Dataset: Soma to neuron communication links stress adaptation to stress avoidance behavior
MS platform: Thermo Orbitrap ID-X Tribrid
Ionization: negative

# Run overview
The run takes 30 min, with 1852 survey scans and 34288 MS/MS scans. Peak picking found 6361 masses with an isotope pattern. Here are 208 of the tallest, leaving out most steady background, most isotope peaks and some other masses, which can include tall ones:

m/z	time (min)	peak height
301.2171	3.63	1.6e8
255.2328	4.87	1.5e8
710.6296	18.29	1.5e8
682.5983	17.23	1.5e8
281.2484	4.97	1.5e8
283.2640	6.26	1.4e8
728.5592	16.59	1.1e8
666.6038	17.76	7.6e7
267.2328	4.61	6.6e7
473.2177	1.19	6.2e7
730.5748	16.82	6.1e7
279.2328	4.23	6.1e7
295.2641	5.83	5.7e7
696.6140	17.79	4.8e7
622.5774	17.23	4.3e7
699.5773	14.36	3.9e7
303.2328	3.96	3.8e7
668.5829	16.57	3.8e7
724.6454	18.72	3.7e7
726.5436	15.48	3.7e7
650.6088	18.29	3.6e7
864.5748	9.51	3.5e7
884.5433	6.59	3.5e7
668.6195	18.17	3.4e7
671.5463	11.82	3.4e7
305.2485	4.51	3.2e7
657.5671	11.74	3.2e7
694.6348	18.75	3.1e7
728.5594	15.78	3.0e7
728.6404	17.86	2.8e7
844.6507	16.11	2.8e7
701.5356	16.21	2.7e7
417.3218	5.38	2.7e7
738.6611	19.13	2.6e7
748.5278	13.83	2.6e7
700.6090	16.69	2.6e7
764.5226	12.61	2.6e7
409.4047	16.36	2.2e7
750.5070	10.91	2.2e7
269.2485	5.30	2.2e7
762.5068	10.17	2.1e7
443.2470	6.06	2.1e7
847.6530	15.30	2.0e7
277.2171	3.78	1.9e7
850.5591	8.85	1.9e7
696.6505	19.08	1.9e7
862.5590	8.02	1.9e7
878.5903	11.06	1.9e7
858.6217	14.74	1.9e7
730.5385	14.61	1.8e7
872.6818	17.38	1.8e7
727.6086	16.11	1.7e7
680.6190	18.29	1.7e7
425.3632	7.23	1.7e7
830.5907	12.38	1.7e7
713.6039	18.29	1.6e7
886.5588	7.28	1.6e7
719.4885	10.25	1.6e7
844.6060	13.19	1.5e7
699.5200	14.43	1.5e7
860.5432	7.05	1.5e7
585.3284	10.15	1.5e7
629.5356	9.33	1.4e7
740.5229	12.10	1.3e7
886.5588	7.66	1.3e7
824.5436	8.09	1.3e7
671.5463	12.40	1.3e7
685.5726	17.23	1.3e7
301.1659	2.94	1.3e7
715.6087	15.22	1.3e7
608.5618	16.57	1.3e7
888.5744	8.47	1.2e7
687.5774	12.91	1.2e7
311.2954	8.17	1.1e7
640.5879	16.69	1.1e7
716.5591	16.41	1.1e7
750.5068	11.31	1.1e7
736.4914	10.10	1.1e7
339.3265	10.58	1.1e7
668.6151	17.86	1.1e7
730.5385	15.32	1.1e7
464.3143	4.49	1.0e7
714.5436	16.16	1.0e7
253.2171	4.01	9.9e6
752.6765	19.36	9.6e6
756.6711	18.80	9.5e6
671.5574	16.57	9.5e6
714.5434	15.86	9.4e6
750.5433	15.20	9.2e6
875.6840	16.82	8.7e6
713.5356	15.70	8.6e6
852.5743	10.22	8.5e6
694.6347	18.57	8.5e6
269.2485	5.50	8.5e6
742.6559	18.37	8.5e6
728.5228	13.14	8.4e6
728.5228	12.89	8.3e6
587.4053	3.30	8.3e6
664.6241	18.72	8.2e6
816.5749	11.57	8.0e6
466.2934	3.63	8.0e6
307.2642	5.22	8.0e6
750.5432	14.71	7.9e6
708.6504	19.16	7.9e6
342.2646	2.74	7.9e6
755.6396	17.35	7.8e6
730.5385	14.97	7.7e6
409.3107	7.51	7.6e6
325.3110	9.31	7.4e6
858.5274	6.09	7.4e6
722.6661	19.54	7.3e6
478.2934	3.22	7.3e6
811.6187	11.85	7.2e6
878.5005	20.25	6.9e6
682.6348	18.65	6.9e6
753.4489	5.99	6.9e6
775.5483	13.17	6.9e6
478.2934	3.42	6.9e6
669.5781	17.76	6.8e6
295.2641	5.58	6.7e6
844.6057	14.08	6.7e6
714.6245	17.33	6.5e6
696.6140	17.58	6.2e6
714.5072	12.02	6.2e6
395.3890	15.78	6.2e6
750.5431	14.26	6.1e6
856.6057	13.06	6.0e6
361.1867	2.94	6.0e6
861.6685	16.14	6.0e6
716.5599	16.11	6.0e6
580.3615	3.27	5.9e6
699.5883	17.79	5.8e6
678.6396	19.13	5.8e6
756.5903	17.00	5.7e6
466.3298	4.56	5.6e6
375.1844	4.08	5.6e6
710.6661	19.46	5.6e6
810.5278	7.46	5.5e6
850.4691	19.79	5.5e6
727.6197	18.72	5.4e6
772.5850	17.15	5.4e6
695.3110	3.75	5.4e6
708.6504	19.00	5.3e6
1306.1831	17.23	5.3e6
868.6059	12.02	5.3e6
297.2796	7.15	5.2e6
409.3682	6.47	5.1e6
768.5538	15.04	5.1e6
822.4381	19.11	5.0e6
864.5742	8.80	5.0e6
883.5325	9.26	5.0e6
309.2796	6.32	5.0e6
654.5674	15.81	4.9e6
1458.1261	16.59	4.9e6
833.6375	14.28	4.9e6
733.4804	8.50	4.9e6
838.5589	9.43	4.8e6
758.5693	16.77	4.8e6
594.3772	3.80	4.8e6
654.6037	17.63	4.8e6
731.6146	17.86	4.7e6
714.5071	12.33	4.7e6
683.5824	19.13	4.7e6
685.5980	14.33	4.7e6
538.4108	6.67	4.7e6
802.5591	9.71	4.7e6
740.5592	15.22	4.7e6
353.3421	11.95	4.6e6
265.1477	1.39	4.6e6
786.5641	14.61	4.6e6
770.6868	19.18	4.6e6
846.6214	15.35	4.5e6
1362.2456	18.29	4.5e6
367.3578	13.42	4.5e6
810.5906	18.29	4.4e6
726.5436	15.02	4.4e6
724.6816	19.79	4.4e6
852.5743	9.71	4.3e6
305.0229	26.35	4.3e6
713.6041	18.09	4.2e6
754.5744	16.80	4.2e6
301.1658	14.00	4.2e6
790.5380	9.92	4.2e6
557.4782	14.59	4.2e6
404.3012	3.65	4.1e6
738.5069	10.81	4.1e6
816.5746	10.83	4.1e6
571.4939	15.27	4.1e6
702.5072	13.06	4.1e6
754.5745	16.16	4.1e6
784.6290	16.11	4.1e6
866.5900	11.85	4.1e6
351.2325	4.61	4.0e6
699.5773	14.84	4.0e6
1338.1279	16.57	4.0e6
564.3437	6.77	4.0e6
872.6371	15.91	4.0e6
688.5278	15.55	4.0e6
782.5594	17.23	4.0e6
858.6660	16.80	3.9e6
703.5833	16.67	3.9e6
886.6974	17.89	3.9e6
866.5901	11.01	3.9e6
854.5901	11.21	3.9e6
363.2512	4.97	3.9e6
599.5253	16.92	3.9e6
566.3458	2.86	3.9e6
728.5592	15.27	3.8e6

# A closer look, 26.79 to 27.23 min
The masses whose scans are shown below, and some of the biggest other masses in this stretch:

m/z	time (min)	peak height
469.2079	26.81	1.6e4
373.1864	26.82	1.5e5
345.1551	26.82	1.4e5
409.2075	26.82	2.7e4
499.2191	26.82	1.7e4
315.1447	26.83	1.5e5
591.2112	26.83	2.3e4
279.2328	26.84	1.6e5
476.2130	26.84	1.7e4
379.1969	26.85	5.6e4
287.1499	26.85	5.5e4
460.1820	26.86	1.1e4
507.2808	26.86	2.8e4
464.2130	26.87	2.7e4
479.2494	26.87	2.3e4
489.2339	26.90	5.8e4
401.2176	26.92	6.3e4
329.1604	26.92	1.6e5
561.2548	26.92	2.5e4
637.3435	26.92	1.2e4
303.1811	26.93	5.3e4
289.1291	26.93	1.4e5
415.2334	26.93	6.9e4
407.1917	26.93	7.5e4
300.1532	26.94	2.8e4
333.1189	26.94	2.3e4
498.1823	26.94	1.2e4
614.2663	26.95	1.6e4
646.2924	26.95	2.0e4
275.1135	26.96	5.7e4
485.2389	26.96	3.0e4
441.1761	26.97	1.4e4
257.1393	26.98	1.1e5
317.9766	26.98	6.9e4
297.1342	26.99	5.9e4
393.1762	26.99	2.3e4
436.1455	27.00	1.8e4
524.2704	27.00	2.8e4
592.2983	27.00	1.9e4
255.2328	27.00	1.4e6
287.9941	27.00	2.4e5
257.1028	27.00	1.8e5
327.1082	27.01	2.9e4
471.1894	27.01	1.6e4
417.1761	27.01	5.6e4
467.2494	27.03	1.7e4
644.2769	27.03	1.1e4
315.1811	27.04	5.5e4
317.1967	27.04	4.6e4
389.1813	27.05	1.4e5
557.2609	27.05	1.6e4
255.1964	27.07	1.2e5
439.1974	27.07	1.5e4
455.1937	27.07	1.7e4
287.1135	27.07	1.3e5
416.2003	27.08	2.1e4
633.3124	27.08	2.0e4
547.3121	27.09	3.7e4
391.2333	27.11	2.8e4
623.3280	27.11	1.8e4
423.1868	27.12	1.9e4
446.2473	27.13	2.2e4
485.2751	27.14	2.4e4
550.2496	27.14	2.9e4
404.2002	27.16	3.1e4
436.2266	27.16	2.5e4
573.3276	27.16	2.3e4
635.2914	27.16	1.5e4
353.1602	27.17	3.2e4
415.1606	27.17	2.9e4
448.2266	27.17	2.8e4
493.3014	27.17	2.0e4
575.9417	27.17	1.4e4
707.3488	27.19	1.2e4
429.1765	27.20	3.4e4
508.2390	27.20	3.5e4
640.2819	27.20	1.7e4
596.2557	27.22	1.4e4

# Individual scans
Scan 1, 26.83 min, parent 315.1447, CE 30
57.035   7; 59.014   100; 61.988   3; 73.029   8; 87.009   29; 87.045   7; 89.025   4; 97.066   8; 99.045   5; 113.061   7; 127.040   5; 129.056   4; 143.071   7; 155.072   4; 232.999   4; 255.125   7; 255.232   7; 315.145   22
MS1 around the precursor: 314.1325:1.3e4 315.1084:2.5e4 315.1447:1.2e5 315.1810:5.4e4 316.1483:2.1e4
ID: Best ion formula, uncertain: C15H23O7-.
Peak assignments: 57.035 C3H5O- | 59.014 C2H3O2- | 73.029 C3H5O2- | 87.009 C3H3O3- | 87.045 C4H7O2- | 89.025 C3H5O3- | 97.066 C6H9O- | 99.045 C5H7O2- | 113.061 C6H9O2- | 127.040 C6H7O3- | 143.071 C7H11O3- | 315.145 precursor

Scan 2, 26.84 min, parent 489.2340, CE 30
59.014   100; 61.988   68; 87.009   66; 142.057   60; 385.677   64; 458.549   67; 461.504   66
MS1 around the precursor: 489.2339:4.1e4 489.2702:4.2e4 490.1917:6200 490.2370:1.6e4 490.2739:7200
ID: Best ion formula, uncertain: C23H37O11-. A better scan would help confirm this. Some main peaks are unassigned, so the spectrum may be mixed. The spectrum may be mixed.

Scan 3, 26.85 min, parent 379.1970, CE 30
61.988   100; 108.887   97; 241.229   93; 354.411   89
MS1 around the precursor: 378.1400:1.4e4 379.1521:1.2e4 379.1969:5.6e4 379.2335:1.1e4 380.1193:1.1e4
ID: Best ion formula, uncertain: C17H31O9-. A better scan would help confirm this. Some main peaks are unassigned, so the spectrum may be mixed.

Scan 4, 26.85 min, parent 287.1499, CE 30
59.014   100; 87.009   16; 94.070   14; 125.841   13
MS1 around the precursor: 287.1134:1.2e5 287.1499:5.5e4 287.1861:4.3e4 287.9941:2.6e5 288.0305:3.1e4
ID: Best ion formula, uncertain: C14H23O6-. The spectrum may be mixed.
Peak assignments: 59.014 C2H3O2- | 87.009 C3H3O3-

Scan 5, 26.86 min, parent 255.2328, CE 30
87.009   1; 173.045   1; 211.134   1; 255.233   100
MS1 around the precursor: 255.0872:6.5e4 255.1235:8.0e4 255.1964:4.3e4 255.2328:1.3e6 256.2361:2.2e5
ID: Composition C16H31O2-; not identified further. A better scan would help confirm this.

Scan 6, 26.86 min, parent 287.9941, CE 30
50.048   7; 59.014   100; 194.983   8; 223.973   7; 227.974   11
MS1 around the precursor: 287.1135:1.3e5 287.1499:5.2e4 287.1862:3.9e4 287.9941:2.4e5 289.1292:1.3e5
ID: Losses from the precursor: C2H4O2 to 227.974.

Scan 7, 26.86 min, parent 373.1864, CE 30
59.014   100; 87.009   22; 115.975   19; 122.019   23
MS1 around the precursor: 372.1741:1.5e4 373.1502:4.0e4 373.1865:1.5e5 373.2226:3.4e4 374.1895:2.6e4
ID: Best ion formula, uncertain: C18H29O8-.
Peak assignments: 59.014 C2H3O2- | 87.009 C3H3O3- | 115.975 C3O5-•

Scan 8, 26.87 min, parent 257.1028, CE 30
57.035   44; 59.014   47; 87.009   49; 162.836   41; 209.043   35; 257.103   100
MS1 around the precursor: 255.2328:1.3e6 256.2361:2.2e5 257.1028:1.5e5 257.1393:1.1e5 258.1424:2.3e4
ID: Best ion formula, uncertain: C12H17O6-. The spectrum may be mixed.
Peak assignments: 57.035 C3H5O- | 59.014 C2H3O2- | 87.009 C3H3O3- | 257.103 precursor

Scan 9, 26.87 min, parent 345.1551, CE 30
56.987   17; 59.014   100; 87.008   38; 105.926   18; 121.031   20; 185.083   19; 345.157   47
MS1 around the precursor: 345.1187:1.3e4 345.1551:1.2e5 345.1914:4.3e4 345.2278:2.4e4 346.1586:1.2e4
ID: Best ion formula, uncertain: C16H25O8-.
Peak assignments: 59.014 C2H3O2- | 87.008 C3H3O3- | 185.083 C9H13O4- | 345.157 precursor

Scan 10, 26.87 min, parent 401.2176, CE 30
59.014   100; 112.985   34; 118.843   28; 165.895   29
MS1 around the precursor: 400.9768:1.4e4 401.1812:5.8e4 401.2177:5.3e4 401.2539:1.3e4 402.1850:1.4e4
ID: Best ion formula, uncertain: C20H33O8-. The spectrum may be mixed.
Peak assignments: 59.014 C2H3O2-

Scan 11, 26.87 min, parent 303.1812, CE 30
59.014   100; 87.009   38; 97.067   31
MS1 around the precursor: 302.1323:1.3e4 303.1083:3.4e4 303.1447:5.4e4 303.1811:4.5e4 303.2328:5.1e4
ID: Best ion formula, uncertain: C15H27O6-. The spectrum may be mixed.
Peak assignments: 59.014 C2H3O2- | 87.009 C3H3O3- | 97.067 C6H9O-

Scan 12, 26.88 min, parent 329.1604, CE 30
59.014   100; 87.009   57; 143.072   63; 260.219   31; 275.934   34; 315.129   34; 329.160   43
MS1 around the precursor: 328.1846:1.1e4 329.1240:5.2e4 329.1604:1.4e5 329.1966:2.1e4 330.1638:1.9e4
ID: Composition C16H25O7-; not identified further. A better scan would help confirm this.
Peak assignments: 59.014 C2H3O2- | 87.009 C3H3O3- | 143.072 C7H11O3- | 329.160 precursor

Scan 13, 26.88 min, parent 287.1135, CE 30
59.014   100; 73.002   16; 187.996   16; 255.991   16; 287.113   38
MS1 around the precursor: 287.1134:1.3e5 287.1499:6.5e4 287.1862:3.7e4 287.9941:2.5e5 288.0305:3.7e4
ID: Composition C13H19O7-; not identified further. A better scan would help confirm this.
Peak assignments: 59.014 C2H3O2- | 187.996 C6H4O7-• | 287.113 precursor

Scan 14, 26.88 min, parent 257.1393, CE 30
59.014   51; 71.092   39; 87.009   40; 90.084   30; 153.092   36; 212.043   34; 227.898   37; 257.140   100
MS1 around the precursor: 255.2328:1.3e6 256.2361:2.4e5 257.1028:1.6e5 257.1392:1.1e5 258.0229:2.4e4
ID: Composition C13H21O5-; not identified further. A better scan would help confirm this. The spectrum may be mixed.

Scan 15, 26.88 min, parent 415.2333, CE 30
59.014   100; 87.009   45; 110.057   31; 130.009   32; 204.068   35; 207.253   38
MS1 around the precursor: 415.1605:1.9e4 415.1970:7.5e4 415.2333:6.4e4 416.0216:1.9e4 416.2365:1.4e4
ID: Composition C21H35O8-; not identified further. A better scan would help confirm this. The spectrum may be mixed.
Peak assignments: 59.014 C2H3O2- | 87.009 C3H3O3-

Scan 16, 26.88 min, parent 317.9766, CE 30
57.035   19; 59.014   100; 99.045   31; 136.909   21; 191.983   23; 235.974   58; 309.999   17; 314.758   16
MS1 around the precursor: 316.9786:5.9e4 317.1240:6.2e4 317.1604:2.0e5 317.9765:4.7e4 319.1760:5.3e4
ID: No confident match or formula. The spectrum may be mixed.

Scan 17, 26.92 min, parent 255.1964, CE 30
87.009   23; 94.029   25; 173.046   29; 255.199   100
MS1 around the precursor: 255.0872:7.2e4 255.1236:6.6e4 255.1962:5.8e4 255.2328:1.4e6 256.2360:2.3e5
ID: Best ion formula, uncertain: C15H27O3-. A better scan would help confirm this. The spectrum may be mixed.

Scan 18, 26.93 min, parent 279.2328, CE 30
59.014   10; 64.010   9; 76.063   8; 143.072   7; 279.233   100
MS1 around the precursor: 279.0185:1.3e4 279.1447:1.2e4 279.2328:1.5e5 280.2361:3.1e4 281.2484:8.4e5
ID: Composition C18H31O2-; not identified further. A better scan would help confirm this.

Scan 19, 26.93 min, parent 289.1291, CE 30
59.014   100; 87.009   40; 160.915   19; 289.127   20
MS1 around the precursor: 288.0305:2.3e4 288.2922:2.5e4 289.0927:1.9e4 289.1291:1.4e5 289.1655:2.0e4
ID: Best ion formula, uncertain: C13H21O7-.
Peak assignments: 59.014 C2H3O2- | 87.009 C3H3O3- | 289.127 precursor

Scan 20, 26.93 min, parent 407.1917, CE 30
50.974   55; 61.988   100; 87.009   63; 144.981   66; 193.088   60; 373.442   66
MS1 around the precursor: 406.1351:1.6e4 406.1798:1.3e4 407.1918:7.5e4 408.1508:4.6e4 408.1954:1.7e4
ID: Best ion formula, uncertain: C18H31O10-. A better scan would help confirm this. Some main peaks are unassigned, so the spectrum may be mixed.

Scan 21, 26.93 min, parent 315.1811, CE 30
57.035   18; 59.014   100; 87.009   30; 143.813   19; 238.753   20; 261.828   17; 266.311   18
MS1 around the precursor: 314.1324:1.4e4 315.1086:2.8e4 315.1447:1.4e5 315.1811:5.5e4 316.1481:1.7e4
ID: Best ion formula, uncertain: C16H27O6-. The spectrum may be mixed.
Peak assignments: 57.035 C3H5O- | 59.014 C2H3O2- | 87.009 C3H3O3-

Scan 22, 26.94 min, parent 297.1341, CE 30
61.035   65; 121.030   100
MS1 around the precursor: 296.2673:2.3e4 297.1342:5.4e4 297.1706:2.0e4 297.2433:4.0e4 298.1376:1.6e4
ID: Best ion formula, uncertain: C15H21O6-. A better scan would help confirm this. The spectrum may be mixed.
Peak assignments: 121.030 C7H5O2-

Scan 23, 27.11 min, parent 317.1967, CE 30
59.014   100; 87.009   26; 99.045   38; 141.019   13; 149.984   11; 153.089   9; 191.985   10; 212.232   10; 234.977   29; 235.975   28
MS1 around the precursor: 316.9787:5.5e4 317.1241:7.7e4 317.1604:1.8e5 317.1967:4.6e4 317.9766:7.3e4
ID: Best ion formula, uncertain: C16H29O6-. The spectrum may be mixed.
Peak assignments: 59.014 C2H3O2- | 87.009 C3H3O3- | 99.045 C5H7O2- | 141.019 C6H5O4-

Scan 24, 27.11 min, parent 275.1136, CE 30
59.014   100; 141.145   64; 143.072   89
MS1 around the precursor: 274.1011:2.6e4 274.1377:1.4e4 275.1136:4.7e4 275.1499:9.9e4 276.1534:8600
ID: Best ion formula, uncertain: C12H19O7-. The spectrum may be mixed.
Peak assignments: 59.014 C2H3O2- | 143.072 C7H11O3-

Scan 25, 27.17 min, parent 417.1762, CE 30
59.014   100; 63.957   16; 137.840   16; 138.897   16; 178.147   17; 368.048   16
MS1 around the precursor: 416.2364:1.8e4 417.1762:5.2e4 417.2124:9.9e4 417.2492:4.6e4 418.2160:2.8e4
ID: Best ion formula, uncertain: C19H29O10-. The spectrum may be mixed.
Peak assignments: 59.014 C2H3O2-

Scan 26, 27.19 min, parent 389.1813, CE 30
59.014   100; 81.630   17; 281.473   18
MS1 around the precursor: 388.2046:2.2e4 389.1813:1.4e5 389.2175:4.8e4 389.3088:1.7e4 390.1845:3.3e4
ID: Composition C18H29O9-; not identified further. A better scan would help confirm this.
Peak assignments: 59.014 C2H3O2-

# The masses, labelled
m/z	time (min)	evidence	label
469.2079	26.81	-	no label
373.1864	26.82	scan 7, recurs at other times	tentatively C18H29O8- (perhaps background, or a peak's tail)
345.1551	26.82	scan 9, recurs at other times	tentatively C16H25O8- (perhaps background, or a peak's tail)
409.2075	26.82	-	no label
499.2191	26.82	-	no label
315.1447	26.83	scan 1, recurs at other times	tentatively C15H23O7- (perhaps background, or a peak's tail)
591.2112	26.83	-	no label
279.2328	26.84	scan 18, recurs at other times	probably C18H31O2- (perhaps background, or a peak's tail)
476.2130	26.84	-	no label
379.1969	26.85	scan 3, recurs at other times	tentatively C17H31O9- (the spectrum may be mixed) (perhaps background, or a peak's tail)
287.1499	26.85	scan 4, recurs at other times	tentatively C14H23O6- (the spectrum may be mixed) (perhaps background, or a peak's tail)
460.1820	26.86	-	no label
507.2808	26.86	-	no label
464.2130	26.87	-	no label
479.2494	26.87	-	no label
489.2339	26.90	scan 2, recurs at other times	tentatively C23H37O11- (the spectrum may be mixed) (perhaps background, or a peak's tail)
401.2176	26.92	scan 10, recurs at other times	tentatively C20H33O8- (the spectrum may be mixed) (perhaps background, or a peak's tail)
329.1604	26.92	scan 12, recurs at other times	probably C16H25O7- (perhaps background, or a peak's tail)
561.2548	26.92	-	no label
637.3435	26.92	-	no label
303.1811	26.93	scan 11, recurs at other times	tentatively C15H27O6- (the spectrum may be mixed) (perhaps background, or a peak's tail)
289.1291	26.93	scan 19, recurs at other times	tentatively C13H21O7- (perhaps background, or a peak's tail)
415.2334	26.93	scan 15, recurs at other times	probably C21H35O8- (the spectrum may be mixed) (perhaps background, or a peak's tail)
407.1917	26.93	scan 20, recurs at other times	tentatively C18H31O10- (the spectrum may be mixed) (perhaps background, or a peak's tail)
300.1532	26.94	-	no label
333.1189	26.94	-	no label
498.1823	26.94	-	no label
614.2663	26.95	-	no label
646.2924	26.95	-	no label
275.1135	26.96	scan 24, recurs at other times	tentatively C12H19O7- (the spectrum may be mixed) (perhaps background, or a peak's tail)
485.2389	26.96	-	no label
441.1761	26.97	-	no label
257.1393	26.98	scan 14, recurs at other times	probably C13H21O5- (the spectrum may be mixed) (perhaps background, or a peak's tail)
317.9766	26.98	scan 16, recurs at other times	no label (perhaps background, or a peak's tail)
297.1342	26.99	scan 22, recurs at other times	tentatively C15H21O6- (the spectrum may be mixed) (perhaps background, or a peak's tail)
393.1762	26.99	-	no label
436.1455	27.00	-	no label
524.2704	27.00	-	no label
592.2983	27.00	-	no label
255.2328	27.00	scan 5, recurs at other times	probably C16H31O2- (perhaps background, or a peak's tail)
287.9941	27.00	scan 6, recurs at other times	no label (perhaps background, or a peak's tail)
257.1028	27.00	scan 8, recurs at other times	tentatively C12H17O6- (the spectrum may be mixed) (perhaps background, or a peak's tail)
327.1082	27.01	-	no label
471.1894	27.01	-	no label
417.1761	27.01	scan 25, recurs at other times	tentatively C19H29O10- (the spectrum may be mixed) (perhaps background, or a peak's tail)
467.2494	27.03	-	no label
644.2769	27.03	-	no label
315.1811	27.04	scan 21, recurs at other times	tentatively C16H27O6- (the spectrum may be mixed) (perhaps background, or a peak's tail)
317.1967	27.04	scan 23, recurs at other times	tentatively C16H29O6- (the spectrum may be mixed) (perhaps background, or a peak's tail)
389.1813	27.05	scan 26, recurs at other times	probably C18H29O9- (perhaps background, or a peak's tail)
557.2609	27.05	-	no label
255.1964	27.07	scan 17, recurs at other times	tentatively C15H27O3- (the spectrum may be mixed) (perhaps background, or a peak's tail)
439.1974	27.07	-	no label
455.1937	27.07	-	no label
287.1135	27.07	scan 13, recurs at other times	probably C13H19O7- (perhaps background, or a peak's tail)
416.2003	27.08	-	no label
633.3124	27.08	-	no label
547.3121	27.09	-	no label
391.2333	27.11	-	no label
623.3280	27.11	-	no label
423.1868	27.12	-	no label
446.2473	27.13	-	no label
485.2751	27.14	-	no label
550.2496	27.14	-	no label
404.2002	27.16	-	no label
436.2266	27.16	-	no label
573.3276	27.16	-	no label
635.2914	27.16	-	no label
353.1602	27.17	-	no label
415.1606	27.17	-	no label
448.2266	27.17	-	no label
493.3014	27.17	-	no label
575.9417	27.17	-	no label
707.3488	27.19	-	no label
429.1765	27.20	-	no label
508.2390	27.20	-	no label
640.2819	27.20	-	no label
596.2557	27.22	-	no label